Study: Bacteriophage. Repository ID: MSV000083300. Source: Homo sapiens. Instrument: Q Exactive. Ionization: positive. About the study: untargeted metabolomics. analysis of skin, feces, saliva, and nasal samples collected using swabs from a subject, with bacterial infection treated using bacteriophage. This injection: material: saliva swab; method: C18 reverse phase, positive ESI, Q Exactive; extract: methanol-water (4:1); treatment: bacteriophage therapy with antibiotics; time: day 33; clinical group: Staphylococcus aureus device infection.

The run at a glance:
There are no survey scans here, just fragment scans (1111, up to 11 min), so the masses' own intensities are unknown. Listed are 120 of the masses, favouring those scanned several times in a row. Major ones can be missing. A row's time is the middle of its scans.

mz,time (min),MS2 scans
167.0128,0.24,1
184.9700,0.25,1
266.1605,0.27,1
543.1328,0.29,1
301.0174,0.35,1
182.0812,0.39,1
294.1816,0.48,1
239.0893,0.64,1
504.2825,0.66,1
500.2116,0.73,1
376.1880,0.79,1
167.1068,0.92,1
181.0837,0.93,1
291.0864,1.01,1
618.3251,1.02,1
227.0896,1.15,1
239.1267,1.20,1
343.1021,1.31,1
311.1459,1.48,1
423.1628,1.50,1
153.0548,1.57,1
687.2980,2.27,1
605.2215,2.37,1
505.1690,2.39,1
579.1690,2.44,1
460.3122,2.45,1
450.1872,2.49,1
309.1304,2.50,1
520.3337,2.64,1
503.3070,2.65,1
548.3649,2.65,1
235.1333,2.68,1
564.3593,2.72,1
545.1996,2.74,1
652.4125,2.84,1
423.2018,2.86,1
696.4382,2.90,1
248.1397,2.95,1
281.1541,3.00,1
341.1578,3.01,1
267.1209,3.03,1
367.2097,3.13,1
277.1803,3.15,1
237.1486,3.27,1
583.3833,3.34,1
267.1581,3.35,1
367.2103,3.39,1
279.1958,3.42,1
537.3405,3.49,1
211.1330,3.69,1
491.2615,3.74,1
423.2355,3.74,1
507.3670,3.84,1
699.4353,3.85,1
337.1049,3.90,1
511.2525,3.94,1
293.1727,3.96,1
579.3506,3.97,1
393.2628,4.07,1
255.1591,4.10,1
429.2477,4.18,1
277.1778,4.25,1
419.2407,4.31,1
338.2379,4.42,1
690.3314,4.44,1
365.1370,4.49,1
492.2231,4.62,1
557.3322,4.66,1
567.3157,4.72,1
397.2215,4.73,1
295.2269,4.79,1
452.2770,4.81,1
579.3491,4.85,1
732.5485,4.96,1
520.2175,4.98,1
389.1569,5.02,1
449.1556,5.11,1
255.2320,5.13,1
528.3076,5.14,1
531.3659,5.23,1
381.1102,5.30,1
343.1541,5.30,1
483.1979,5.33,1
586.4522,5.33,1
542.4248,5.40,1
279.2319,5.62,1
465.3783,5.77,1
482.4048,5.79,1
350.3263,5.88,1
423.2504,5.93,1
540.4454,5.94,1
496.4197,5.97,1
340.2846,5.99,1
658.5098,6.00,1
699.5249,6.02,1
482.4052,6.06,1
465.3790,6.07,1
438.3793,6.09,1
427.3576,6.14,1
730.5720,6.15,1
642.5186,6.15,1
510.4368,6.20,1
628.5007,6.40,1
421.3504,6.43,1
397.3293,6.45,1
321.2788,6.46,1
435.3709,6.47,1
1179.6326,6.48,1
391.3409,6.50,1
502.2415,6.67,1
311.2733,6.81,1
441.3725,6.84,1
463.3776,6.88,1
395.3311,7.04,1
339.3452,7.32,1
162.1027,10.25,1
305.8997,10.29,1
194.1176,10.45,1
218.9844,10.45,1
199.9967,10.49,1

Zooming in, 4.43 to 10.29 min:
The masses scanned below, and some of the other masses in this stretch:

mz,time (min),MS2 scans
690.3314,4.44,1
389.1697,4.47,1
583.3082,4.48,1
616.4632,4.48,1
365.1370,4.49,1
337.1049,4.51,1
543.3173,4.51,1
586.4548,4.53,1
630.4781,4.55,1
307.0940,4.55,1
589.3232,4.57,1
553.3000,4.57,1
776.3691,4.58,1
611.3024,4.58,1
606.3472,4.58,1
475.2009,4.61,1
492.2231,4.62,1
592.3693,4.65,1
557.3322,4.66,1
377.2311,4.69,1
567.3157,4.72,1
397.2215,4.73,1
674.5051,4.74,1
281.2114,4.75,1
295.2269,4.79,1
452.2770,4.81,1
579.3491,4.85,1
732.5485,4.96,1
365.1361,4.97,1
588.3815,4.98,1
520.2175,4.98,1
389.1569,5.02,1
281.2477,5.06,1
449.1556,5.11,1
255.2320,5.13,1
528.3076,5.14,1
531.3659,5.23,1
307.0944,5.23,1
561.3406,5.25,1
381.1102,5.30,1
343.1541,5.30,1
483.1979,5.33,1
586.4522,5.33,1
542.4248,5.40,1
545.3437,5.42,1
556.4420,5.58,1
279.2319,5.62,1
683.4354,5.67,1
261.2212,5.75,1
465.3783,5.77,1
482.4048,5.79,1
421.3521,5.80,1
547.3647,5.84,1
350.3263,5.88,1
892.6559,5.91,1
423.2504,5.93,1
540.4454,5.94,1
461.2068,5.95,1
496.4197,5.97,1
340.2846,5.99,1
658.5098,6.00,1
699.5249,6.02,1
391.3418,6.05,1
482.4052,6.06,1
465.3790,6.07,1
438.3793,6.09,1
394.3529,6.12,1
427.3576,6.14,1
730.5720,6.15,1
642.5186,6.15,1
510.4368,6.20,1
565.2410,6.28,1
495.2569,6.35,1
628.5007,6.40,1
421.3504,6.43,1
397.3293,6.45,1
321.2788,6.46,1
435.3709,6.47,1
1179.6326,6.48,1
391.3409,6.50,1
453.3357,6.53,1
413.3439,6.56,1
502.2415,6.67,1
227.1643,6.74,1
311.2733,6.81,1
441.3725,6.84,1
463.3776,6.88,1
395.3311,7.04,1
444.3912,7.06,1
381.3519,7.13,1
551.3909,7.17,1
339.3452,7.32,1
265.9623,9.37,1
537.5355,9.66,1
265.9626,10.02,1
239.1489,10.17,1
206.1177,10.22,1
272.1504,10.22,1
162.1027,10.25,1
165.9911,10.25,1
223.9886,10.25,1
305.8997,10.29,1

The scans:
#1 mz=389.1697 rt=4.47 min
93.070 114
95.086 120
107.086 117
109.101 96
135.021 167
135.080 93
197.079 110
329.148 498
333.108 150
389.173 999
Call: Likely formula C16H31O7P ([M+Na]+, ion C16H31NaO7P+). A better scan would help confirm this.
Fragment ions:
  389.173 C16H31NaO7P+ (precursor)
  333.108 C12H23NaO7P+ loss of C4H8
  329.148 C14H27NaO5P+ loss of C2H4O2
  197.079 C8H14NaO4+
  135.080 C9H11O+
  109.101 C8H13+
  107.086 C8H11+
  95.086 C7H11+
  93.070 C7H9+

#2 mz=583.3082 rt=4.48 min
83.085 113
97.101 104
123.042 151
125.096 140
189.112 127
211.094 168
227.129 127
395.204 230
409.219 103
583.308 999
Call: Ion formula probably C28H48NaO11+.
Fragment ions:
  583.308 C28H48NaO11+ (precursor)
  409.219 C20H34NaO7+
  395.204 C19H32NaO7+
  227.129 C12H19O4+
  211.094 C9H16NaO4+
  189.112 C9H17O4+
  125.096 C8H13O+
  123.042 C5H8NaO2+
  97.101 C7H13+
  83.085 C6H11+

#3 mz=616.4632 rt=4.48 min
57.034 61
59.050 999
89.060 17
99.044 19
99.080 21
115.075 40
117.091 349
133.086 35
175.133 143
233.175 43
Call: [M+NH4]+ of C30H62O11, probably PPG (10), CC(O)COC(C)COC(C)COC(C)COC(C)COC(C)COC(C)COC(C)COC(C)COC(C)CO. Class: Organooxygen compounds.
Chance of each structure for C30H62O11 [M+NH4]+:
  PPG (10), CC(O)COC(C)COC(C)COC(C)COC(C)COC(C)COC(C)COC(C)COC(C)COC(C)CO 0.81
  CC(O)COC(C)COC(C)COC(C)COC(C)COCC(C)OCC(C)OCC(C)OCC(C)OCC(C)O 0.06
  not listed 0.13
Fragment ions:
  233.175 C12H25O4+
  175.133 C9H19O3+
  117.091 C6H13O2+
  115.075 C6H11O2+
  59.050 C3H7O+
  57.034 C3H5O+

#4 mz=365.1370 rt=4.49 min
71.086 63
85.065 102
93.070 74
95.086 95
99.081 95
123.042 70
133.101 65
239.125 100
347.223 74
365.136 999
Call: Ion formula probably C20H22NaO5+. A better scan would help confirm this.
Fragment ions:
  365.136 C20H22NaO5+ (precursor)
  133.101 C10H13+
  123.042 C5H8NaO2+
  99.081 C6H11O+
  95.086 C7H11+
  93.070 C7H9+
  85.065 C5H9O+
  71.086 C5H11+

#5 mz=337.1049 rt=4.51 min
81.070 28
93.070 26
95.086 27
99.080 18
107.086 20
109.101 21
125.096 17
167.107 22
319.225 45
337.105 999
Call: Likely formula C18H18O5 ([M+Na]+, ion C18H18NaO5+).
Fragment ions:
  337.105 C18H18NaO5+ (precursor)
  167.107 C10H15O2+
  125.096 C8H13O+
  109.101 C8H13+
  107.086 C8H11+
  99.080 C6H11O+
  95.086 C7H11+
  93.070 C7H9+
  81.070 C6H9+

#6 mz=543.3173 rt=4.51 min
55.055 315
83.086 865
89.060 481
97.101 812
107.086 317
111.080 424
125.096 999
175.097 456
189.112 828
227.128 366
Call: Ion formula probably C28H47O10+. A better scan would help confirm this.
Fragment ions:
  227.128 C12H19O4+
  189.112 C9H17O4+
  175.097 C8H15O4+
  125.096 C8H13O+
  111.080 C7H11O+
  107.086 C8H11+
  97.101 C7H13+
  89.060 C4H9O2+
  83.086 C6H11+
  55.055 C4H7+

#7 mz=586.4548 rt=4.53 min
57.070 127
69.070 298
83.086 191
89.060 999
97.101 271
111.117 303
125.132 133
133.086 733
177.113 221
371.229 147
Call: Likely formula C29H60O10 ([M+NH4]+, ion C29H64NO10+).
Chance of each structure for C29H60O10 [M+NH4]+:
  CCCCCCCCCCCC(O)COCCOCCOCCOCCOCCOCCOCCOCCO (in silico) 0.11
  CCCCCCCCCCCOCCOCCOCCOCCOCCOCCOCCOCCOCCO 0.05
  not listed 0.84
Fragment ions:
  371.229 C16H35O9+
  177.113 C8H17O4+
  133.086 C6H13O3+
  125.132 C9H17+
  111.117 C8H15+
  97.101 C7H13+
  89.060 C4H9O2+
  83.086 C6H11+
  69.070 C5H9+
  57.070 C4H9+

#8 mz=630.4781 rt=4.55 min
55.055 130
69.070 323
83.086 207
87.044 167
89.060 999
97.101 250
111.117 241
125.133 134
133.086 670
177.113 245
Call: Likely formula C31H64O11 ([M+NH4]+, ion C31H68NO11+).
Chance of each structure for C31H64O11 [M+NH4]+:
  CCCCCCCCCCCC(O)COCCOCCOCCOCCOCCOCCOCCOCCOCCO (in silico) 0.07
  CCCCCCCCCCCOCCOCCOCCOCCOCCOCCOCCOCCOCCOCCO 0.03
  not listed 0.90
Fragment ions:
  177.113 C8H17O4+
  133.086 C6H13O3+
  125.133 C9H17+
  111.117 C8H15+
  97.101 C7H13+
  89.060 C4H9O2+
  87.044 C4H7O2+
  83.086 C6H11+
  69.070 C5H9+
  55.055 C4H7+

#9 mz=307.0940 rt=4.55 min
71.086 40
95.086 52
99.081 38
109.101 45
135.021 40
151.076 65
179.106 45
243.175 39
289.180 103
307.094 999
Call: Ion formula probably C17H16NaO4+.
Fragment ions:
  307.094 C17H16NaO4+ (precursor)
  151.076 C9H11O2+
  99.081 C6H11O+
  95.086 C7H11+
  71.086 C5H11+

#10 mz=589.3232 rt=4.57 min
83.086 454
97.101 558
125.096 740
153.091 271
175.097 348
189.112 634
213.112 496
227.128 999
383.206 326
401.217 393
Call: Ion formula probably C29H49O12+.
Fragment ions:
  401.217 C20H33O8+
  383.206 C20H31O7+
  227.128 C12H19O4+
  213.112 C11H17O4+
  189.112 C9H17O4+
  175.097 C8H15O4+
  153.091 C9H13O2+
  125.096 C8H13O+
  97.101 C7H13+
  83.086 C6H11+

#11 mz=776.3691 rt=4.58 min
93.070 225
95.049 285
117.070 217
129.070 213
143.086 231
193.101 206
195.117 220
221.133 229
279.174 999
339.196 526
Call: Likely formula C36H54O17 ([M+NH4]+, ion C36H58NO17+).
Fragment ions:
  339.196 C22H27O3+
  279.174 C20H23O+
  221.133 C17H17+
  195.117 C15H15+
  193.101 C15H13+
  143.086 C11H11+
  129.070 C10H9+
  117.070 C9H9+
  95.049 C6H7O+
  93.070 C7H9+

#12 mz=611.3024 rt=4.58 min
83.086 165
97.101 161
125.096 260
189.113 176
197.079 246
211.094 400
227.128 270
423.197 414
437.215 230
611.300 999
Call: By mass alone: 125.096 C8H13O+, 97.101 C7H13+, 83.086 C6H11+. Formula: undetermined. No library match.

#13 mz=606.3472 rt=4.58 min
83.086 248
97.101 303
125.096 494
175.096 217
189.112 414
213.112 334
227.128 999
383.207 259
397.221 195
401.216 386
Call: Ion formula probably C29H52NO12+.
Fragment ions:
  397.221 C21H33O7+
  383.207 C20H31O7+
  227.128 C12H19O4+
  213.112 C11H17O4+
  189.112 C9H17O4+
  175.096 C8H15O4+
  125.096 C8H13O+
  97.101 C7H13+
  83.086 C6H11+

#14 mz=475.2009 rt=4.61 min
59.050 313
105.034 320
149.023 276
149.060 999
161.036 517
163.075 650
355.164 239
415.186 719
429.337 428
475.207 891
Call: By mass alone: 59.050 C3H7O+. Formula: undetermined. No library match.

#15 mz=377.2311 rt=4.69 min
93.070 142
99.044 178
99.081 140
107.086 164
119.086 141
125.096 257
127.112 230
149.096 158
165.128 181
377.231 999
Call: Ion formula probably C22H33O5+.
Fragment ions:
  377.231 C22H33O5+ (precursor)
  165.128 C11H17O+
  149.096 C10H13O+
  127.112 C8H15O+
  125.096 C8H13O+
  119.086 C9H11+
  107.086 C8H11+
  99.081 C6H11O+
  99.044 C5H7O2+
  93.070 C7H9+

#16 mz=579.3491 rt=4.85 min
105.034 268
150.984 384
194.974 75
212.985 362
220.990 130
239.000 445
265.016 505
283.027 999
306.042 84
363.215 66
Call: Formula: undetermined. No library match.

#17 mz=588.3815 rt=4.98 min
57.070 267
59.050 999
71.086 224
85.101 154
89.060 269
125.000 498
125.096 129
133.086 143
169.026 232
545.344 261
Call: By mass alone: 133.086 C6H13O3+, 125.096 C8H13O+, 89.060 C4H9O2+, 85.101 C6H13+, 71.086 C5H11+, 59.050 C3H7O+, 57.070 C4H9+. Possible markers: 89.060 (polyethylene glycol unit). Formula: undetermined. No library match.

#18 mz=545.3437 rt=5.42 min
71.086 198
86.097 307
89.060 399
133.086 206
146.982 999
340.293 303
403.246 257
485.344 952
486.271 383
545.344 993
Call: Precursor loses C3H9N to 486.271. By mass alone: 133.086 C6H13O3+, 89.060 C4H9O2+, 86.097 C5H12N+, 71.086 C5H11+. Possible markers: 133.086 (polyethylene glycol unit), 89.060 (polyethylene glycol unit). Formula: undetermined. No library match.

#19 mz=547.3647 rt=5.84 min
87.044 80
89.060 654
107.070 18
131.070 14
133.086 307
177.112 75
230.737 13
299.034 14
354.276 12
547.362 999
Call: By mass alone: 133.086 C6H13O3+, 89.060 C4H9O2+, 87.044 C4H7O2+. Possible markers: 133.086 (polyethylene glycol unit), 89.060 (polyethylene glycol unit). Candidate ion formulas, none certain: C32H51O7+, score 0.20. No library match.

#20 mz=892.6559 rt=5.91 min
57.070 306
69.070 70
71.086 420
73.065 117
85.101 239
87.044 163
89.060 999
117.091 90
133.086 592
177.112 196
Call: [M+NH4]+ of C44H90O16; a weak lead is CCCCCCCCCCCCCCOCCOCCOCCOCCOCCOCCOCCOCCOCCOCCOCCOCCOCCOCCOCCO or something close to it.
Chance of each structure for C44H90O16 [M+NH4]+:
  CCCCCCCCCCCCCCOCCOCCOCCOCCOCCOCCOCCOCCOCCOCCOCCOCCOCCOCCOCCO 0.33
  not listed 0.67
Fragment ions:
  177.112 C8H17O4+
  133.086 C6H13O3+
  117.091 C6H13O2+
  89.060 C4H9O2+
  87.044 C4H7O2+
  85.101 C6H13+
  73.065 C4H9O+
  71.086 C5H11+
  69.070 C5H9+
  57.070 C4H9+

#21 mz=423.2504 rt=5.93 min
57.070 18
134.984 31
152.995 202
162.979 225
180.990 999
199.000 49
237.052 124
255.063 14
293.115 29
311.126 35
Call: [M+H]+ of C20H39O7P; best candidate, uncertain: dibutyl 2-dibutoxyphosphorylbutanedioate, CCCCOC(=O)CC(C(=O)OCCCC)P(=O)(OCCCC)OCCCC.
Chance of each structure for C20H39O7P [M+H]+:
  dibutyl 2-dibutoxyphosphorylbutanedioate, CCCCOC(=O)CC(C(=O)OCCCC)P(=O)(OCCCC)OCCCC 0.63
  not listed 0.37
Fragment ions:
  237.052 C8H14O6P+
  199.000 C4H8O7P+
  180.990 C4H6O6P+
  162.979 C4H4O5P+
  152.995 C3H6O5P+

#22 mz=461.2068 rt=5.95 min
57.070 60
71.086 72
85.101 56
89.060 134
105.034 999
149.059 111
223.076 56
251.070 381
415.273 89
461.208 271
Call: Elutes with scan 21, and the two masses fit one molecule, C20H39O7P, as [M+H]+ there and [M+K]+ here. [M+K]+ of C20H39O7P; best candidate, uncertain: dibutyl 2-dibutoxyphosphorylbutanedioate, CCCCOC(=O)CC(C(=O)OCCCC)P(=O)(OCCCC)OCCCC. This ion alone may not settle the call.
Fragment ions:
  461.208 C20H39KO7P+ (precursor)
  149.059 C9H9O2+
  105.034 C7H5O+
  89.060 C4H9O2+
  85.101 C6H13+
  71.086 C5H11+
  57.070 C4H9+

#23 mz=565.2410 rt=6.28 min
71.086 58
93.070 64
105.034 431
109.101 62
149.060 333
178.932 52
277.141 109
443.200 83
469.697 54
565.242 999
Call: Candidate ion formulas, none certain: C30H38NaO9+, score 0.61. If right, neutral C30H38O9, [M+Na]+. Under C30H38NaO9+: assigned ions: 277.141 C14H22NaO4+, 149.060 C9H9O2+, 109.101 C8H13+, 105.034 C7H5O+, 93.070 C7H9+, 71.086 C5H11+. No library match.

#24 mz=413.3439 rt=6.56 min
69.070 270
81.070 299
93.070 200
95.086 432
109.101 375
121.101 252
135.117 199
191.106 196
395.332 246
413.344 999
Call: Ion formula probably C28H45O2+.
Fragment ions:
  413.344 C28H45O2+ (precursor)
  395.332 C28H43O+ loss of H2O
  191.106 C12H15O2+
  135.117 C10H15+
  121.101 C9H13+
  109.101 C8H13+
  95.086 C7H11+
  93.070 C7H9+
  81.070 C6H9+
  69.070 C5H9+

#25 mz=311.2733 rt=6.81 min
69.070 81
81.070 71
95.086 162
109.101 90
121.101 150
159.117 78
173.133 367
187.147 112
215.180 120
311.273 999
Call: Ion formula probably C23H35+.
Fragment ions:
  311.273 C23H35+ (precursor)
  215.180 C16H23+ loss of C7H12
  187.147 C14H19+
  173.133 C13H17+
  159.117 C12H15+
  121.101 C9H13+
  109.101 C8H13+
  95.086 C7H11+
  81.070 C6H9+
  69.070 C5H9+

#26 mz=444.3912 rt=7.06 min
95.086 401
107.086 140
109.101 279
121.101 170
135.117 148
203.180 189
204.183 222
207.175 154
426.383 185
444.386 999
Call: [M+H]+ of C30H50O2; best candidate, uncertain: Uvaol, CC1CCC2(CO)CCC3(C)C(=CCC4C5(C)CCC(O)C(C)(C)C5CCC43C)C2C1C. The selected precursor is its M+1 isotope peak.

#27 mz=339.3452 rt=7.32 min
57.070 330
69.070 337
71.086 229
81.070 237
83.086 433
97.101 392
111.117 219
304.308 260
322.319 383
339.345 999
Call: A weak lead: FA 22:1 amide, C22H43NO, [M+H]+. The selected precursor is its M+1 isotope peak.

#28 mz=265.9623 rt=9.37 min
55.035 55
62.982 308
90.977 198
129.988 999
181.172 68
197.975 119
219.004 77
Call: Likely inorganic or metal-containing ion.

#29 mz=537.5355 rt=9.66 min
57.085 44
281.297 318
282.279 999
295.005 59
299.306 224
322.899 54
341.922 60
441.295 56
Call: Likely N-[2-(hexadecanoylamino)ethyl]hexadecanamide, CCCCCCCCCCCCCCCC(=O)NCCNC(=O)CCCCCCCCCCCCCCC or a close isomer (C34H68N2O2, [M+H]+).
Fragment ions:
  299.306 C18H39N2O+
  282.279 C18H36NO+

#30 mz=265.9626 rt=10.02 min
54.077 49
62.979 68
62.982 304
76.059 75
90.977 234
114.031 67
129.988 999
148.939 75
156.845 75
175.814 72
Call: Likely inorganic or metal-containing ion.

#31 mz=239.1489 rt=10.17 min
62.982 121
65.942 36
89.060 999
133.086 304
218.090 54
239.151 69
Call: [M+H]+ of C10H22O6; best candidate, uncertain: pentaethylene glycol, OCCOCCOCCOCCOCCO.
Chance of each structure for C10H22O6 [M+H]+:
  pentaethylene glycol, OCCOCCOCCOCCOCCO 0.68
  4-[2-[2-(2-hydroxyethoxy)ethoxy]ethoxy]butane-1,3-diol, OCCOCCOCCOCC(O)CCO 0.03
  not listed 0.29
Fragment ions:
  239.151 C10H23O6+ (precursor)
  133.086 C6H13O3+
  89.060 C4H9O2+

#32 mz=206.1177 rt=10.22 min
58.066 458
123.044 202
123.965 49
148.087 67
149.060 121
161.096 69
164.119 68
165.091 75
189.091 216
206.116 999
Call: Precursor loses NH3 to 189.091, CH3NO to 161.096. Candidate ion formulas, none certain: C12H16NO2+, score 0.92. Under C12H16NO2+: fragments: 189.091 C12H13O2+, 165.091 C10H13O2+, 161.096 C11H13O+, 149.060 C9H9O2+, 123.044 C7H7O2+, 58.066 C3H8N+. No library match.

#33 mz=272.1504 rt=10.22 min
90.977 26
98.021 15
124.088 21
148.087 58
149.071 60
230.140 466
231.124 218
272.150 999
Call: Likely inorganic or metal-containing ion. A better scan would help confirm this.

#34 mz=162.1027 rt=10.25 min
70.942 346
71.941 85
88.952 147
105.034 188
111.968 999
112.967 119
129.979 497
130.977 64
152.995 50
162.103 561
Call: Ion formula probably C9H12N3+. Much of the strong signal is not assigned to this ion.

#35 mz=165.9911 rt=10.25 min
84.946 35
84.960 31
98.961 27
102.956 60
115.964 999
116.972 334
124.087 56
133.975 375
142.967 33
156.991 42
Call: Likely inorganic or metal-containing ion.

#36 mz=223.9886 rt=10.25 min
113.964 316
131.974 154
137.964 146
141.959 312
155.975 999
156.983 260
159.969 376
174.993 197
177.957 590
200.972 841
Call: Likely inorganic or metal-containing ion.

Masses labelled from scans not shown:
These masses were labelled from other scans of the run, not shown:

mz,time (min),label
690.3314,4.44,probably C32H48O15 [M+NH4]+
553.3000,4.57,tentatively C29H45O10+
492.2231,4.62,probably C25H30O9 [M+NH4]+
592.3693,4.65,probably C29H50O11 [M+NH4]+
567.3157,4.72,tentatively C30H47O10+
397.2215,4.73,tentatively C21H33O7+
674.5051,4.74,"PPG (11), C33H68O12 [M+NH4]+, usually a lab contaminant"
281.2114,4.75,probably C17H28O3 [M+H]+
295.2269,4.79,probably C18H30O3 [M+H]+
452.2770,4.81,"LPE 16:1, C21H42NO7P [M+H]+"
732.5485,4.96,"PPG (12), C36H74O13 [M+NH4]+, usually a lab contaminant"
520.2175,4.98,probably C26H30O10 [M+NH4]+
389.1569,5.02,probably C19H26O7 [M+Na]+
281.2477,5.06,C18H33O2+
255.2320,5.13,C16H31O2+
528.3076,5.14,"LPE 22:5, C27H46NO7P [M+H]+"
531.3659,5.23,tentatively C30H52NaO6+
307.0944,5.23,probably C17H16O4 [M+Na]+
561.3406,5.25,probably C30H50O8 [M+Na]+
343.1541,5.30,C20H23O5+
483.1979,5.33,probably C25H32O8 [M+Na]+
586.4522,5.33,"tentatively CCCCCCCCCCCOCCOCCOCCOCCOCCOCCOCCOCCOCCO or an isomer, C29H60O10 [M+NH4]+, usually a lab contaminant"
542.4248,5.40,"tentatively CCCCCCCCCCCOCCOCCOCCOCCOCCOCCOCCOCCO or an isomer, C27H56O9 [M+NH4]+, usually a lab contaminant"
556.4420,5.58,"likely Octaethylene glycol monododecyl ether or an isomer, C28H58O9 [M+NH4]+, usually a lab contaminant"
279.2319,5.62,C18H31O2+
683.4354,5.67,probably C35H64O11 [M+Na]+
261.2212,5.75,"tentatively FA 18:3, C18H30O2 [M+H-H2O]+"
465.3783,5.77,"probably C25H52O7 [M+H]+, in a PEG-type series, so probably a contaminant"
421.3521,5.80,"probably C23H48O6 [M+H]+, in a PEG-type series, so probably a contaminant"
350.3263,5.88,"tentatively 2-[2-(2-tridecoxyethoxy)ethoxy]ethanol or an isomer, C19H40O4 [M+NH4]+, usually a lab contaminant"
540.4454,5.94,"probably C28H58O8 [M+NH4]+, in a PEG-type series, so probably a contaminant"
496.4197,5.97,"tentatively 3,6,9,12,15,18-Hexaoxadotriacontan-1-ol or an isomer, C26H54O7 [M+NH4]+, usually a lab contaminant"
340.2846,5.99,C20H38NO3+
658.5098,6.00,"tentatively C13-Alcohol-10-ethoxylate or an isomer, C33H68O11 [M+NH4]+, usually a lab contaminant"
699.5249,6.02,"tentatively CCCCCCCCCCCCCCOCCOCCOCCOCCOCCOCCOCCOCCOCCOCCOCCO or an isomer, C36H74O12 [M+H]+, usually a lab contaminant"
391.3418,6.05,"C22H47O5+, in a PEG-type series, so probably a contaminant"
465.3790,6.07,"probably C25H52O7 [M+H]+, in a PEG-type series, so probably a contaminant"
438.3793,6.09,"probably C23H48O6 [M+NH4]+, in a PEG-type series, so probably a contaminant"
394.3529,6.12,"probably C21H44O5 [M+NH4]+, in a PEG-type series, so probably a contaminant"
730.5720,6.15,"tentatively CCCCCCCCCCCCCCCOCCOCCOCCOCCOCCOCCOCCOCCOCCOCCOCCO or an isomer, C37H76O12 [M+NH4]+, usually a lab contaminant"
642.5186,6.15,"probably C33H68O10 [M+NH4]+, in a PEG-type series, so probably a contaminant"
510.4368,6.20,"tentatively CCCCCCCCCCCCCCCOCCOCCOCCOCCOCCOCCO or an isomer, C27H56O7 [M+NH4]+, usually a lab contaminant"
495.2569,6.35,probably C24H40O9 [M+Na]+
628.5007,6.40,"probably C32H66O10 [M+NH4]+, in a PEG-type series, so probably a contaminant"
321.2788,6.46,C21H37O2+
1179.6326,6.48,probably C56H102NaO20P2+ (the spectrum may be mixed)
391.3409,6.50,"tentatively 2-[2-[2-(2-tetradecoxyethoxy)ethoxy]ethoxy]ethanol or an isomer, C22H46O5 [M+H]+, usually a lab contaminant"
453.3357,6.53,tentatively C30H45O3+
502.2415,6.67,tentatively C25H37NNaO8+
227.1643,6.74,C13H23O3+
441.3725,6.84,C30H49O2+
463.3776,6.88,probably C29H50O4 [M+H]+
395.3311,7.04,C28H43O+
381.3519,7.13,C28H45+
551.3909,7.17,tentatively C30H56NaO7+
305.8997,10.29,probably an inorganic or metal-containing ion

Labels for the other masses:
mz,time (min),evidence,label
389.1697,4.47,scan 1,probably C16H31O7P [M+Na]+
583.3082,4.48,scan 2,tentatively C28H48NaO11+
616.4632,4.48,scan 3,"likely PPG (10), C30H62O11 [M+NH4]+, usually a lab contaminant"
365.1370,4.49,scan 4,tentatively C20H22NaO5+
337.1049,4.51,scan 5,probably C18H18O5 [M+Na]+
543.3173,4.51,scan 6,tentatively C28H47O10+
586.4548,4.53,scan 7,probably C29H60O10 [M+NH4]+
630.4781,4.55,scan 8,probably C31H64O11 [M+NH4]+
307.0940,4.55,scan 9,tentatively C17H16NaO4+
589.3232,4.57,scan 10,tentatively C29H49O12+
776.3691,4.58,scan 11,probably C36H54O17 [M+NH4]+
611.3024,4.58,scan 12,not assigned
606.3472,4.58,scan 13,tentatively C29H52NO12+
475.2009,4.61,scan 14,not assigned
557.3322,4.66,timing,probably [M+H-H2O]+ of the molecule that gives 592.3693 (C29H50O11)
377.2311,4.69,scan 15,tentatively C22H33O5+
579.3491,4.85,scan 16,not assigned
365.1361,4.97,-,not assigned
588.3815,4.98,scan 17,not assigned
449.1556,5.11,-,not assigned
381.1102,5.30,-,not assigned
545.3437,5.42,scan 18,not assigned
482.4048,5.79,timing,"probably [M+NH4]+ of the molecule that gives 465.3783 (C25H52O7), in a PEG-type series, so probably a contaminant"
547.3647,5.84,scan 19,not assigned
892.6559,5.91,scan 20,"tentatively CCCCCCCCCCCCCCOCCOCCOCCOCCOCCOCCOCCOCCOCCOCCOCCOCCOCCOCCOCCO or an isomer, C44H90O16 [M+NH4]+, usually a lab contaminant"
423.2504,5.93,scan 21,"tentatively dibutyl 2-dibutoxyphosphorylbutanedioate, C20H39O7P [M+H]+, usually a lab contaminant"
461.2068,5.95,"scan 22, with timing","probably [M+K]+ of the molecule that gives 423.2504 (tentatively dibutyl 2-dibutoxyphosphorylbutanedioate), usually a lab contaminant"
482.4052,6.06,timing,"probably [M+NH4]+ of the molecule that gives 465.3790 (C25H52O7), in a PEG-type series, so probably a contaminant"
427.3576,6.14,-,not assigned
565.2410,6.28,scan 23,not assigned
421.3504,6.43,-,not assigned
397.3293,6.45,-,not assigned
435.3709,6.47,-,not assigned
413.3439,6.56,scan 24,tentatively C28H45O2+
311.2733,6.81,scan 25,tentatively C23H35+
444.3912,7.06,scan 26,perhaps an isotope peak of C30H51O2+
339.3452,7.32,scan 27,perhaps an isotope peak of C22H44NO+
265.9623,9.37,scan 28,probably an inorganic or metal-containing ion
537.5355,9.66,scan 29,"likely N-[2-(hexadecanoylamino)ethyl]hexadecanamide or an isomer, C34H68N2O2 [M+H]+, usually a lab contaminant"
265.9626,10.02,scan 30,probably an inorganic or metal-containing ion
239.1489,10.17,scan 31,"tentatively pentaethylene glycol, C10H22O6 [M+H]+, usually a lab contaminant"
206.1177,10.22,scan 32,not assigned
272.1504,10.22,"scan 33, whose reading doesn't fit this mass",not assigned
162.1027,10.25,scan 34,tentatively C9H12N3+ (the spectrum may be mixed)
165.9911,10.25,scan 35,probably an inorganic or metal-containing ion
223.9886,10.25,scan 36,probably an inorganic or metal-containing ion

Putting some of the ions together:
- At 4.65 min, 2 masses probably come from one molecule, C29H50O11: 592.3693 [M+NH4]+ and 557.3322 [M+H-H2O]+.
- At 5.77 min, 2 masses probably come from one molecule, C25H52O7, in a PEG-type series, so probably a contaminant: 465.3783 [M+H]+ and 482.4048 [M+NH4]+.
- At 5.93 min, 2 masses probably come from one molecule, tentatively dibutyl 2-dibutoxyphosphorylbutanedioate (C20H39O7P), usually a lab contaminant: 423.2504 [M+H]+ and 461.2068 [M+K]+.
- At 6.07 min, 2 masses probably come from one molecule, C25H52O7, in a PEG-type series, so probably a contaminant: 465.3790 [M+H]+ and 482.4052 [M+NH4]+.